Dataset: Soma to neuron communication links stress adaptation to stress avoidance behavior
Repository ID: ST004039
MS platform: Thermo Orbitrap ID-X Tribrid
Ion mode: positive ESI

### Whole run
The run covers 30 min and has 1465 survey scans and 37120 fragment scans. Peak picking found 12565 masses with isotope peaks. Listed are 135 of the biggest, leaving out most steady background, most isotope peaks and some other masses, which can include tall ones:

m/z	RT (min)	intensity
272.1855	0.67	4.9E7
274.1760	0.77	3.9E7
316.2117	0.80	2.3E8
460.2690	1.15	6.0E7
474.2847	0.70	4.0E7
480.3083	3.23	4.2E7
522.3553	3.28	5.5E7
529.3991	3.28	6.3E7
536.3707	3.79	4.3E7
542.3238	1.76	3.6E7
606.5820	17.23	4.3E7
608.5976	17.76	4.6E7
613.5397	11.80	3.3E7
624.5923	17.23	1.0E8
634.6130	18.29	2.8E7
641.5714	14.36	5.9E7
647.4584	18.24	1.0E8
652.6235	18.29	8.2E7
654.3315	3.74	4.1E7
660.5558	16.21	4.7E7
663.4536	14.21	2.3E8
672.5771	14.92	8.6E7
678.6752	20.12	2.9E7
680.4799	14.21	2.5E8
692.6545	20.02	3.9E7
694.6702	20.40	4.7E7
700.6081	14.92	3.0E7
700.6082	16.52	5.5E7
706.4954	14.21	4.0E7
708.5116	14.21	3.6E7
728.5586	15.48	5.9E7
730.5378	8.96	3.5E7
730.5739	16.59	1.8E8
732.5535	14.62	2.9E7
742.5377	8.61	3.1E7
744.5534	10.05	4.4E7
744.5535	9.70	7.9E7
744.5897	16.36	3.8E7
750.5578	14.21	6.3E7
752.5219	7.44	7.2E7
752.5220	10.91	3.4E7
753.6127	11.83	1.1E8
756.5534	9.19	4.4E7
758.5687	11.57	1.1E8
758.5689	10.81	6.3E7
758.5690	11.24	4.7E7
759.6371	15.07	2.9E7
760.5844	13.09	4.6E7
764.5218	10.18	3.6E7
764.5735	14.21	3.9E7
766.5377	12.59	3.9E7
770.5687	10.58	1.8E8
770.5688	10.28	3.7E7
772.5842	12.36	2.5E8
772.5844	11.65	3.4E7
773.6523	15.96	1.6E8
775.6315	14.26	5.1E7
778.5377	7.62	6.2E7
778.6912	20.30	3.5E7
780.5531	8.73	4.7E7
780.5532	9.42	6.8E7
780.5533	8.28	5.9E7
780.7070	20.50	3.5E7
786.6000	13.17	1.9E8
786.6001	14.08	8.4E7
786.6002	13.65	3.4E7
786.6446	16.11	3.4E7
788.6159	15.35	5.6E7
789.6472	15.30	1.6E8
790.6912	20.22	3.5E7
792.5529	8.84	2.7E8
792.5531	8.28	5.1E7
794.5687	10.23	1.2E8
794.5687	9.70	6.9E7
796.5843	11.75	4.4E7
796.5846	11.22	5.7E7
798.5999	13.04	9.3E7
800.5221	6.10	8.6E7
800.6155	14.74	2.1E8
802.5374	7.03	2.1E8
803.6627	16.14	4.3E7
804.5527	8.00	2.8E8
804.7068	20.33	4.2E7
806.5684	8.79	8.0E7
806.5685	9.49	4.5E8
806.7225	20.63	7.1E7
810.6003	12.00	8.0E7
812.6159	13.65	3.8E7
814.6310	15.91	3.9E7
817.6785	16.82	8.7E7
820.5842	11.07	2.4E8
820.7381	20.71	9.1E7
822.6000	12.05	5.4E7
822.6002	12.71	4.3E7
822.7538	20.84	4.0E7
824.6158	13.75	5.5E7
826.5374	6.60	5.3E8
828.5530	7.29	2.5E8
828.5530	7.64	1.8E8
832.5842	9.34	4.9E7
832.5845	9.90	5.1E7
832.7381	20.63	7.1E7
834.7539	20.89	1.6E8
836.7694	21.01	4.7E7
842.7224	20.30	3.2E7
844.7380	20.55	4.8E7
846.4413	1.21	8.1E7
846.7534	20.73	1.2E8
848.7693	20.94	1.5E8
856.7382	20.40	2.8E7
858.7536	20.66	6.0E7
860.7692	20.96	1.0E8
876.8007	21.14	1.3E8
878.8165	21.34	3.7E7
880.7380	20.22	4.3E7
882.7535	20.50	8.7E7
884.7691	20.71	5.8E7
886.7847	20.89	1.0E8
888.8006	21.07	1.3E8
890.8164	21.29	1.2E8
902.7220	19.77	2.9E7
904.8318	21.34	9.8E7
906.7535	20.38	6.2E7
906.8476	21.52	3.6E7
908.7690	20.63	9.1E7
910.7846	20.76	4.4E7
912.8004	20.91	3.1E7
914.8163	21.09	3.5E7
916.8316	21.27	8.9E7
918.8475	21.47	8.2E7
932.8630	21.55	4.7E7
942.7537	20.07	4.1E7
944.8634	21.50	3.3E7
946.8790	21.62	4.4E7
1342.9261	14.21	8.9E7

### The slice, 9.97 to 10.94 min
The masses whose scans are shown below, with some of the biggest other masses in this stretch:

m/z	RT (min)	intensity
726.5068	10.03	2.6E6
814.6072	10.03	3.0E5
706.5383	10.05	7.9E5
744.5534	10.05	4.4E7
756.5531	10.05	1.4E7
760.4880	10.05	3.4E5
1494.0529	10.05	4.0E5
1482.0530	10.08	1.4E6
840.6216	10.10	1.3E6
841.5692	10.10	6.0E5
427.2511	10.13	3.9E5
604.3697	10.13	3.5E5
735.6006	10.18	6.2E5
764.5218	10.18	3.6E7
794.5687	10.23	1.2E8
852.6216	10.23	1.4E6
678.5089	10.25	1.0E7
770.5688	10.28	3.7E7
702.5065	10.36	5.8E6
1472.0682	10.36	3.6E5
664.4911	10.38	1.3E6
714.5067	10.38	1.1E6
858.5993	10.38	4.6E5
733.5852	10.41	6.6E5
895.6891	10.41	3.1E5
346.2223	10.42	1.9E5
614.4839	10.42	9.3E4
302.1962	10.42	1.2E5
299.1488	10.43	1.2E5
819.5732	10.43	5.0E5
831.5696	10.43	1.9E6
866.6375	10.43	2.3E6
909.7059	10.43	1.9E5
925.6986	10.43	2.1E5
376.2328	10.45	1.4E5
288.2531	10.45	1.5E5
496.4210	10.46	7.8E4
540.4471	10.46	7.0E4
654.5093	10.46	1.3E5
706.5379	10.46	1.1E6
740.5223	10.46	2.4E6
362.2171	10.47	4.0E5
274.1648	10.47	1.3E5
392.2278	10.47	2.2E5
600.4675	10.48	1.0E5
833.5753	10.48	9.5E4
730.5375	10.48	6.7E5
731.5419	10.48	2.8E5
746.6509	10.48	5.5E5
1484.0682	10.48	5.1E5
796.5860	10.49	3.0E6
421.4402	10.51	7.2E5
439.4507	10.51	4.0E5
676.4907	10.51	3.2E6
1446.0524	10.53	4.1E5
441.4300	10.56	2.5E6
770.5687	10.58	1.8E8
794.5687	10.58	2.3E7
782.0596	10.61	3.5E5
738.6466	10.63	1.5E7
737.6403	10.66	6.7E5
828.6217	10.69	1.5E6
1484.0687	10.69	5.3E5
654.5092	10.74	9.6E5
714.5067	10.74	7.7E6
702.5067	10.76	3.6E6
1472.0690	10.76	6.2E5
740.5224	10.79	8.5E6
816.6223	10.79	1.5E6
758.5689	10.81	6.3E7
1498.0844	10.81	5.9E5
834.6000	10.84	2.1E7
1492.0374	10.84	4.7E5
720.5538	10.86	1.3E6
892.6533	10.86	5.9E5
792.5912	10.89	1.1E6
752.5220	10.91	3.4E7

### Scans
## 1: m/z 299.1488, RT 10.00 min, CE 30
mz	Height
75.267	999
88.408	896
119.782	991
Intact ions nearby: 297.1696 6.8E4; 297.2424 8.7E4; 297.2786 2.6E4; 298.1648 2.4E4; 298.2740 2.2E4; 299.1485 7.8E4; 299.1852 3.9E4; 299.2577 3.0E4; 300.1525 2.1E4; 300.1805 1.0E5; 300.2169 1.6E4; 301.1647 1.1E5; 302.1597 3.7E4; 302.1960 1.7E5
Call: Tentative composition C15H23O6+. Another ion of the same compound would help confirm this. Much of the strong signal is not assigned to this ion.

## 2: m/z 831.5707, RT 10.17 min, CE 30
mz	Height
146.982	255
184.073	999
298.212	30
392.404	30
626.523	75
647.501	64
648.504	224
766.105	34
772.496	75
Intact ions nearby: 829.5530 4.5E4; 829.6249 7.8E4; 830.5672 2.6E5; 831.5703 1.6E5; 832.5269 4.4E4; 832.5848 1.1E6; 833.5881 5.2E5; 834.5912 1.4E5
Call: Tentative composition C46H82NNaO8P+. What was isolated is the M+1 isotope of that ion.

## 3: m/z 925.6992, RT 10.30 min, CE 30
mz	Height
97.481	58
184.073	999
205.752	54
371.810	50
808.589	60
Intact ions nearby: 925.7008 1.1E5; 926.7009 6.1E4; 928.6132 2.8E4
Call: Ion C52H98N2O9P+, likely [M+NH4]+ of C52H94NO9P; structure open.
Assigned peaks:
184.073 C5H15NO4P+
Possible structures for C52H94NO9P [M+NH4]+ (probability):
CCCCCCCCCCCCCCCC(=O)OCC(COP(=O)([O-])OCC[N+](C)(C)C)OC(=O)OC1CCC2(C)C(=CCC3C2CCC2(C)C(C(C)CCCC(C)C)CCC32)C1, p=0.07
something else, p=0.93

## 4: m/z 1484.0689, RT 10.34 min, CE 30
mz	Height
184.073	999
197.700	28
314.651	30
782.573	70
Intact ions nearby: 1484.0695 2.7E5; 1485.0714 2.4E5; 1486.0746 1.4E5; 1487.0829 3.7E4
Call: Tentatively the lipid PE 36:3 (C41H76NO8P, [2M+H]+). Another ion of the same compound would help confirm this.
Assigned peaks:
184.073 C5H15NO4P+

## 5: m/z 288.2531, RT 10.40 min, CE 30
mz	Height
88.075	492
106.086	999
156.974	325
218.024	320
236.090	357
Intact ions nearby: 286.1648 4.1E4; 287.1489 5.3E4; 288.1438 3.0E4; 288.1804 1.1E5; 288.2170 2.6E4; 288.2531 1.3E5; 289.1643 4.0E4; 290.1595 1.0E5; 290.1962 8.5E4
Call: [M+H]+ of C16H33NO3; a weak lead is Lauryl diethanolamide, CCCCCCCCCCCC(=O)N(CCO)CCO or something close to it. The spectrum may be mixed.
Assigned peaks:
106.086 C4H12NO2+
88.075 C4H10NO+
Possible structures for C16H33NO3 [M+H]+ (probability):
Lauryl diethanolamide, CCCCCCCCCCCC(=O)N(CCO)CCO, p=0.43
something else, p=0.57

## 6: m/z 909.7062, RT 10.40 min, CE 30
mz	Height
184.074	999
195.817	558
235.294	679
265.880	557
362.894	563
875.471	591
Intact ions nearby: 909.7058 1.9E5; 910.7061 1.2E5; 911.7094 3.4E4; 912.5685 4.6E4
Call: Tentative composition C52H98N2O8P+. This scan alone may not settle the call. Much of the strong signal is not assigned to this ion.

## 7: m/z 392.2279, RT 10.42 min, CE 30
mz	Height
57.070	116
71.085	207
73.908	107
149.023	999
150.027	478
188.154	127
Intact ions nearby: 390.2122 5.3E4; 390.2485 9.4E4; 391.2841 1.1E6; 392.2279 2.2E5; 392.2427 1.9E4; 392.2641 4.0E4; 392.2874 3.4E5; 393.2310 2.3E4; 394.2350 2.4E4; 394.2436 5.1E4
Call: Ion C18H34NO8+, likely [M+NH4]+ of C18H30O8; structure open. This spectrum alone may not be enough to confirm it. The spectrum may be mixed.
Assigned peaks:
149.023 C8H5O3+
71.085 C5H11+
57.070 C4H9+
Possible structures for C18H30O8 [M+NH4]+ (probability):
CC(C)(COC(=O)CCCCCCCC(=O)O)COC(=O)CCC(=O)O (in silico), p=0.12
something else, p=0.88

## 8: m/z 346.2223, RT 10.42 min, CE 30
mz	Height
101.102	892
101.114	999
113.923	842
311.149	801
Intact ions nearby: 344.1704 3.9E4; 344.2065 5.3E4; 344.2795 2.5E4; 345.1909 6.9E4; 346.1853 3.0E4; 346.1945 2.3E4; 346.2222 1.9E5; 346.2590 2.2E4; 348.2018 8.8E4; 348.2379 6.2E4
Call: Tentative composition C17H32NO6+. This scan alone may not settle the call. Much of the strong signal is not assigned to this ion.

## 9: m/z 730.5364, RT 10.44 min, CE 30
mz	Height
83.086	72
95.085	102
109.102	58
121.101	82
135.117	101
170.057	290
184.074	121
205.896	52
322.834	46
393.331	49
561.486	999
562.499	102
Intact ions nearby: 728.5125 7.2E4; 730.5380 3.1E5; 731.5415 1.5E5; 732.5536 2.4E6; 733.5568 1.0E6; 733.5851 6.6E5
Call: Ion C40H77NO8P+, likely [M+H]+ of C40H76NO8P; structure open. Class: Glycerophospholipids.
Assigned peaks:
561.486 C36H65O4+
184.074 C5H15NO4P+
170.057 C4H13NO4P+
135.117 C10H15+
121.101 C9H13+
109.102 C8H13+
95.085 C7H11+
83.086 C6H11+
Possible structures for C40H76NO8P [M+H]+ (probability):
PE-NMe2(18:2(9Z,12Z)/15:0), CCCCCC=CCC=CCCCCCCCC(=O)OCC(COP(=O)(O)OCCN(C)C)OC(=O)CCCCCCCCCCCCCC, p=0.29
PE-NMe2(15:0/18:2(9Z,12Z)), CCCCCC=CCC=CCCCCCCCC(=O)OC(COC(=O)CCCCCCCCCCCCCC)COP(=O)(O)OCCN(C)C, p=0.27
something else, p=0.44

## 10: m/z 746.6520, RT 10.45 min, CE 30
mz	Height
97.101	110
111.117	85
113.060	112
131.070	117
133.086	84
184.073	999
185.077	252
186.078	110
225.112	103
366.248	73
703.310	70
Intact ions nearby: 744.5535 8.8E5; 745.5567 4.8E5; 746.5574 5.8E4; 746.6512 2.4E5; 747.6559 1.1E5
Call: Low-mass fragments fit 133.086 C6H13O3+, 131.070 C6H11O3+, 97.101 C7H13+.

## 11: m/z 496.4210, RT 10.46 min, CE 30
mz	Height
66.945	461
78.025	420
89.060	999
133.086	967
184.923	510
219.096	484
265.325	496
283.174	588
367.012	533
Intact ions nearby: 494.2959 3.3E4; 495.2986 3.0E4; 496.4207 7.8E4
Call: Composition C26H58NO7+; not identified further. This scan alone may not settle the call. Much of the strong signal is not assigned to this ion.

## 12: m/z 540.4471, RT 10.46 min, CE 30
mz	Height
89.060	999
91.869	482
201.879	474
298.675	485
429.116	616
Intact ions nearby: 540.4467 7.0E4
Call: Composition C28H62NO8+; not identified further. This scan alone may not settle the call. Much of the strong signal is not assigned to this ion.

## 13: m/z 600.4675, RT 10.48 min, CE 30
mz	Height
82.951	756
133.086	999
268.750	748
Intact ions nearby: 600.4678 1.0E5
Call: [M+NH4]+ of C30H62O10; a weak lead is Polidocanol, CCCCCCCCCCCCOCCOCCOCCOCCOCCOCCOCCOCCOCCO or something close to it.

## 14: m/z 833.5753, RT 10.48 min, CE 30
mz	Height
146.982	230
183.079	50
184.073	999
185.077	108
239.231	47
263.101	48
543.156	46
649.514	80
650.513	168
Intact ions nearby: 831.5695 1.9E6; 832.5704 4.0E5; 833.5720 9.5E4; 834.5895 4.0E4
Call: Tentative composition C45H83N2NaO8P+. Another ion of the same compound would help confirm this.
Assigned peaks:
650.513 C42H68NO4+
183.079 C13H11O+
146.982 C2H5NaO4P+

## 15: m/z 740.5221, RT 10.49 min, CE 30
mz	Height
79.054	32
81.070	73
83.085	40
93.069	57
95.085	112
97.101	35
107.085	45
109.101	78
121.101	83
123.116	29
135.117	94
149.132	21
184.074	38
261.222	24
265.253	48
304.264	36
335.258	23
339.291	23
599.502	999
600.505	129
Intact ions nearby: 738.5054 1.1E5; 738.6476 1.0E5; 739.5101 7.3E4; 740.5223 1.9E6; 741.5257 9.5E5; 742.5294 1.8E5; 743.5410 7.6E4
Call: [M+H]+ of PE 36:4, C41H74NO8P (rule-based lipid annotation).
Assigned peaks:
599.502 C39H67O4+
135.117 C10H15+
121.101 C9H13+
109.101 C8H13+
107.085 C8H11+
95.085 C7H11+
93.069 C7H9+
81.070 C6H9+

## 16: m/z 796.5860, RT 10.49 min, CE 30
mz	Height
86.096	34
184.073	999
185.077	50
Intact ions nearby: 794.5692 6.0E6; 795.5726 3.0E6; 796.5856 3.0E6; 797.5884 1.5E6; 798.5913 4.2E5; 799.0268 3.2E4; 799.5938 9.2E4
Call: Composition C45H83NO8P+; not identified further. Class: Glycerophospholipids.
Assigned peaks:
184.073 C5H15NO4P+

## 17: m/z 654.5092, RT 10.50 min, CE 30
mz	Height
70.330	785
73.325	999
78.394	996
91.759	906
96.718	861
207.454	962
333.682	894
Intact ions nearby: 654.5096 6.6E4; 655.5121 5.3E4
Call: Tentative composition C41H68NO5+. This scan alone may not settle the call. Much of the strong signal is not assigned to this ion.

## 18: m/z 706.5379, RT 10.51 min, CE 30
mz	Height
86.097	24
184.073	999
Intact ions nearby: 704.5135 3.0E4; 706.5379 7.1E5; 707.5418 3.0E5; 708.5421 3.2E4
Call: [M+H]+ of PC 30:0, C38H76NO8P.
Assigned peaks:
184.073 C5H15NO4P+

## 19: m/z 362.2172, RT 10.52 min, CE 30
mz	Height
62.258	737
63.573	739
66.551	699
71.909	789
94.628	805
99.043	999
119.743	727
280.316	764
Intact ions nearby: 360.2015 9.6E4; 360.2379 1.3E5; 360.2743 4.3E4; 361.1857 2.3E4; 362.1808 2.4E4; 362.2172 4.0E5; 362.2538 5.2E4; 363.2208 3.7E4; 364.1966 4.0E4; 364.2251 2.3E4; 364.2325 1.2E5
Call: Tentative composition C17H32NO7+. This scan alone may not settle the call. Much of the strong signal is not assigned to this ion.

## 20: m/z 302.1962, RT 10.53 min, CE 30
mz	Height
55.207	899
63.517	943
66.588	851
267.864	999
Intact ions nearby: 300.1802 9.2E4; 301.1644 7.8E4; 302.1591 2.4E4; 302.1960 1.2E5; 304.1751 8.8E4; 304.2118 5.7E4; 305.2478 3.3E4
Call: Tentative composition C15H28NO5+. This scan alone may not settle the call. Much of the strong signal is not assigned to this ion.

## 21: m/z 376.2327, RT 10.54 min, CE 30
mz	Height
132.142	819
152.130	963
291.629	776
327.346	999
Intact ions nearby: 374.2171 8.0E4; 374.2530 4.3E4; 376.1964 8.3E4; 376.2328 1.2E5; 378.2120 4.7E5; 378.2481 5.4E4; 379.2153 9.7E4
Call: Tentative composition C18H34NO7+. This scan alone may not settle the call. Much of the strong signal is not assigned to this ion.

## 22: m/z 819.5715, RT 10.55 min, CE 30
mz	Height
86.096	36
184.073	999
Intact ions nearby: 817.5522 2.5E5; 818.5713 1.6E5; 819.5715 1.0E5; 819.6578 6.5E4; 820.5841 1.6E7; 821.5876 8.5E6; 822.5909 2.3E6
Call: Composition C45H82NNaO8P+; not identified further. What was isolated is the M+1 isotope of that ion.

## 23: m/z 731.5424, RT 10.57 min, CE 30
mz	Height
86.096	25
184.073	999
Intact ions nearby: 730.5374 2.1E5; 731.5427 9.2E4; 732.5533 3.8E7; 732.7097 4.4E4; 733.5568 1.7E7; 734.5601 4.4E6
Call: Tentative composition C40H77NO8P+.

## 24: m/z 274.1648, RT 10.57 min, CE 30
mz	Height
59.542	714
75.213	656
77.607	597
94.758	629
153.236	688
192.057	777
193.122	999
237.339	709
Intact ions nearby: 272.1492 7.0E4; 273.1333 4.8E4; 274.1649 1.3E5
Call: Tentative composition C13H24NO5+. This scan alone may not settle the call. Much of the strong signal is not assigned to this ion.

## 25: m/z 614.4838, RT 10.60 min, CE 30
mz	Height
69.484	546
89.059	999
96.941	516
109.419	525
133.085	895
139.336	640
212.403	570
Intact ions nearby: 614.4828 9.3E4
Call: [M+NH4]+ of C31H64O10; a weak lead is CCCCCCCCCCCCCOCCOCCOCCOCCOCCOCCOCCOCCOCCO or something close to it. Much of the strong signal is not assigned to this ion.

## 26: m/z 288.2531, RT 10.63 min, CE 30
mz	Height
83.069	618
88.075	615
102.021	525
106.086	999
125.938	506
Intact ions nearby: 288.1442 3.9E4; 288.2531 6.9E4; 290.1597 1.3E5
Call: [M+H]+ of C16H33NO3; a weak lead is Lauryl diethanolamide, CCCCCCCCCCCC(=O)N(CCO)CCO or something close to it. Much of the strong signal is not assigned to this ion.

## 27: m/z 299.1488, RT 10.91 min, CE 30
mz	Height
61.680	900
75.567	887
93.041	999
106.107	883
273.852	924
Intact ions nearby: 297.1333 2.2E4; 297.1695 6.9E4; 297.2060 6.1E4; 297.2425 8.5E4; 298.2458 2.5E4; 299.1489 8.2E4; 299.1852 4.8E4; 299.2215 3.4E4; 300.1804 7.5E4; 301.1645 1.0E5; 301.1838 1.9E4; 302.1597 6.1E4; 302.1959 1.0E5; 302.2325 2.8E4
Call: Tentative composition C15H23O6+. Another ion of the same compound would help confirm this. Much of the strong signal is not assigned to this ion. The spectrum may be mixed.

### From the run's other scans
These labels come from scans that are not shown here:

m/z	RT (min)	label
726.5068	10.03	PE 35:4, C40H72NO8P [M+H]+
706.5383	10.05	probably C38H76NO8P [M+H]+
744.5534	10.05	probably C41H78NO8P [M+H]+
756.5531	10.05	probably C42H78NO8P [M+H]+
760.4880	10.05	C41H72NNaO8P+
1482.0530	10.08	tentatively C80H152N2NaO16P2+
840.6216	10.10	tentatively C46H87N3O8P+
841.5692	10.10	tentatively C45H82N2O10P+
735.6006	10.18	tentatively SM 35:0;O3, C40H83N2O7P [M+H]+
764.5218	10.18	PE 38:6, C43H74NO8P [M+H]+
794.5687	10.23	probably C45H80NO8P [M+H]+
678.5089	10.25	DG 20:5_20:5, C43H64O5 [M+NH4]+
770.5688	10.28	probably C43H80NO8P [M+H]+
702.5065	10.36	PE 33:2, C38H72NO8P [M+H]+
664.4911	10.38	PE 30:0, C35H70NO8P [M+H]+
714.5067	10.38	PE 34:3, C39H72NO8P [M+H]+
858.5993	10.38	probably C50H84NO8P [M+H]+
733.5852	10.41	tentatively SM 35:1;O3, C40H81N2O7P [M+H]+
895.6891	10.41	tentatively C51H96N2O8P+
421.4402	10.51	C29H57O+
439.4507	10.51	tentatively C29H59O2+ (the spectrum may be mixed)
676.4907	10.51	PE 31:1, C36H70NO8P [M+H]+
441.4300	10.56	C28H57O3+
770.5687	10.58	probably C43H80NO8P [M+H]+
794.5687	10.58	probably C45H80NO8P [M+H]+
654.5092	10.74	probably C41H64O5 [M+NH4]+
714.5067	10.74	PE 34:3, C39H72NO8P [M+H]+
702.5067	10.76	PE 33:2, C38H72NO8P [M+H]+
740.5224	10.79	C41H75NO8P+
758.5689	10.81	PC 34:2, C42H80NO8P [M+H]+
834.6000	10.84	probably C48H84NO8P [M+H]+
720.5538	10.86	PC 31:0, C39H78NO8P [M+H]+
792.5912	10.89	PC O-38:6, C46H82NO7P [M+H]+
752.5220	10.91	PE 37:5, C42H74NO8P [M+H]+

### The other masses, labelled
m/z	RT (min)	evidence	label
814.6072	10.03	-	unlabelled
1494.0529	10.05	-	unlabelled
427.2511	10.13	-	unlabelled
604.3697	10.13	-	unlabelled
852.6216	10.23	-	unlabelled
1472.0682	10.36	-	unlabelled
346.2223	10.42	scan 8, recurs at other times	tentatively C17H32NO6+ (the spectrum may be mixed) (perhaps background, or a peak's tail)
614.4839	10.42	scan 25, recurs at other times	tentatively CCCCCCCCCCCCCOCCOCCOCCOCCOCCOCCOCCOCCOCCO or an isomer, C31H64O10 [M+NH4]+ (the spectrum may be mixed), usually a lab contaminant (perhaps background, or a peak's tail)
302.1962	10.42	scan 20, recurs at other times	tentatively C15H28NO5+ (the spectrum may be mixed) (perhaps background, or a peak's tail)
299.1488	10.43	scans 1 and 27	tentatively C15H23O6+ (the spectrum may be mixed)
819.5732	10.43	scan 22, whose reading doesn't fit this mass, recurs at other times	unlabelled (perhaps background, or a peak's tail)
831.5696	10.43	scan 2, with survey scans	probably an isotope peak of 830.5662
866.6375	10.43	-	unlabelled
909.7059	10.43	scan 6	tentatively C52H98N2O8P+ (the spectrum may be mixed)
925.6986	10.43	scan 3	probably C52H94NO9P [M+NH4]+
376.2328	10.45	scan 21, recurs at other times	tentatively C18H34NO7+ (the spectrum may be mixed) (perhaps background, or a peak's tail)
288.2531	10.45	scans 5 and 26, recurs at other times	tentatively Lauryl diethanolamide or an isomer, C16H33NO3 [M+H]+ (the spectrum may be mixed), usually a lab contaminant (perhaps background, or a peak's tail)
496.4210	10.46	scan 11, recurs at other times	probably C26H58NO7+ (the spectrum may be mixed) (perhaps background, or a peak's tail)
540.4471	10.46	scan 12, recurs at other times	probably C28H62NO8+ (the spectrum may be mixed) (perhaps background, or a peak's tail)
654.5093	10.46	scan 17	tentatively C41H68NO5+ (the spectrum may be mixed)
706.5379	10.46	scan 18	PC 30:0, C38H76NO8P [M+H]+
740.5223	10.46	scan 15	PE 36:4, C41H74NO8P [M+H]+
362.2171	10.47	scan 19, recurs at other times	tentatively C17H32NO7+ (the spectrum may be mixed) (perhaps background, or a peak's tail)
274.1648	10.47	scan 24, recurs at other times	tentatively C13H24NO5+ (the spectrum may be mixed) (perhaps background, or a peak's tail)
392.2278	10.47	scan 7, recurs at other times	probably C18H30O8 [M+NH4]+ (the spectrum may be mixed) (perhaps background, or a peak's tail)
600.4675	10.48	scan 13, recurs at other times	tentatively Polidocanol or an isomer, C30H62O10 [M+NH4]+, usually a lab contaminant (perhaps background, or a peak's tail)
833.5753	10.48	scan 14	tentatively C45H83N2NaO8P+
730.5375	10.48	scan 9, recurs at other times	probably C40H76NO8P [M+H]+ (perhaps background, or a peak's tail)
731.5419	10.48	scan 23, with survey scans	probably an isotope peak of 730.5375
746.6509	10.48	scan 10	unlabelled
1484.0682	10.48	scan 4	tentatively PE 36:3, C41H76NO8P [2M+H]+
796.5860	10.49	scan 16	C45H83NO8P+
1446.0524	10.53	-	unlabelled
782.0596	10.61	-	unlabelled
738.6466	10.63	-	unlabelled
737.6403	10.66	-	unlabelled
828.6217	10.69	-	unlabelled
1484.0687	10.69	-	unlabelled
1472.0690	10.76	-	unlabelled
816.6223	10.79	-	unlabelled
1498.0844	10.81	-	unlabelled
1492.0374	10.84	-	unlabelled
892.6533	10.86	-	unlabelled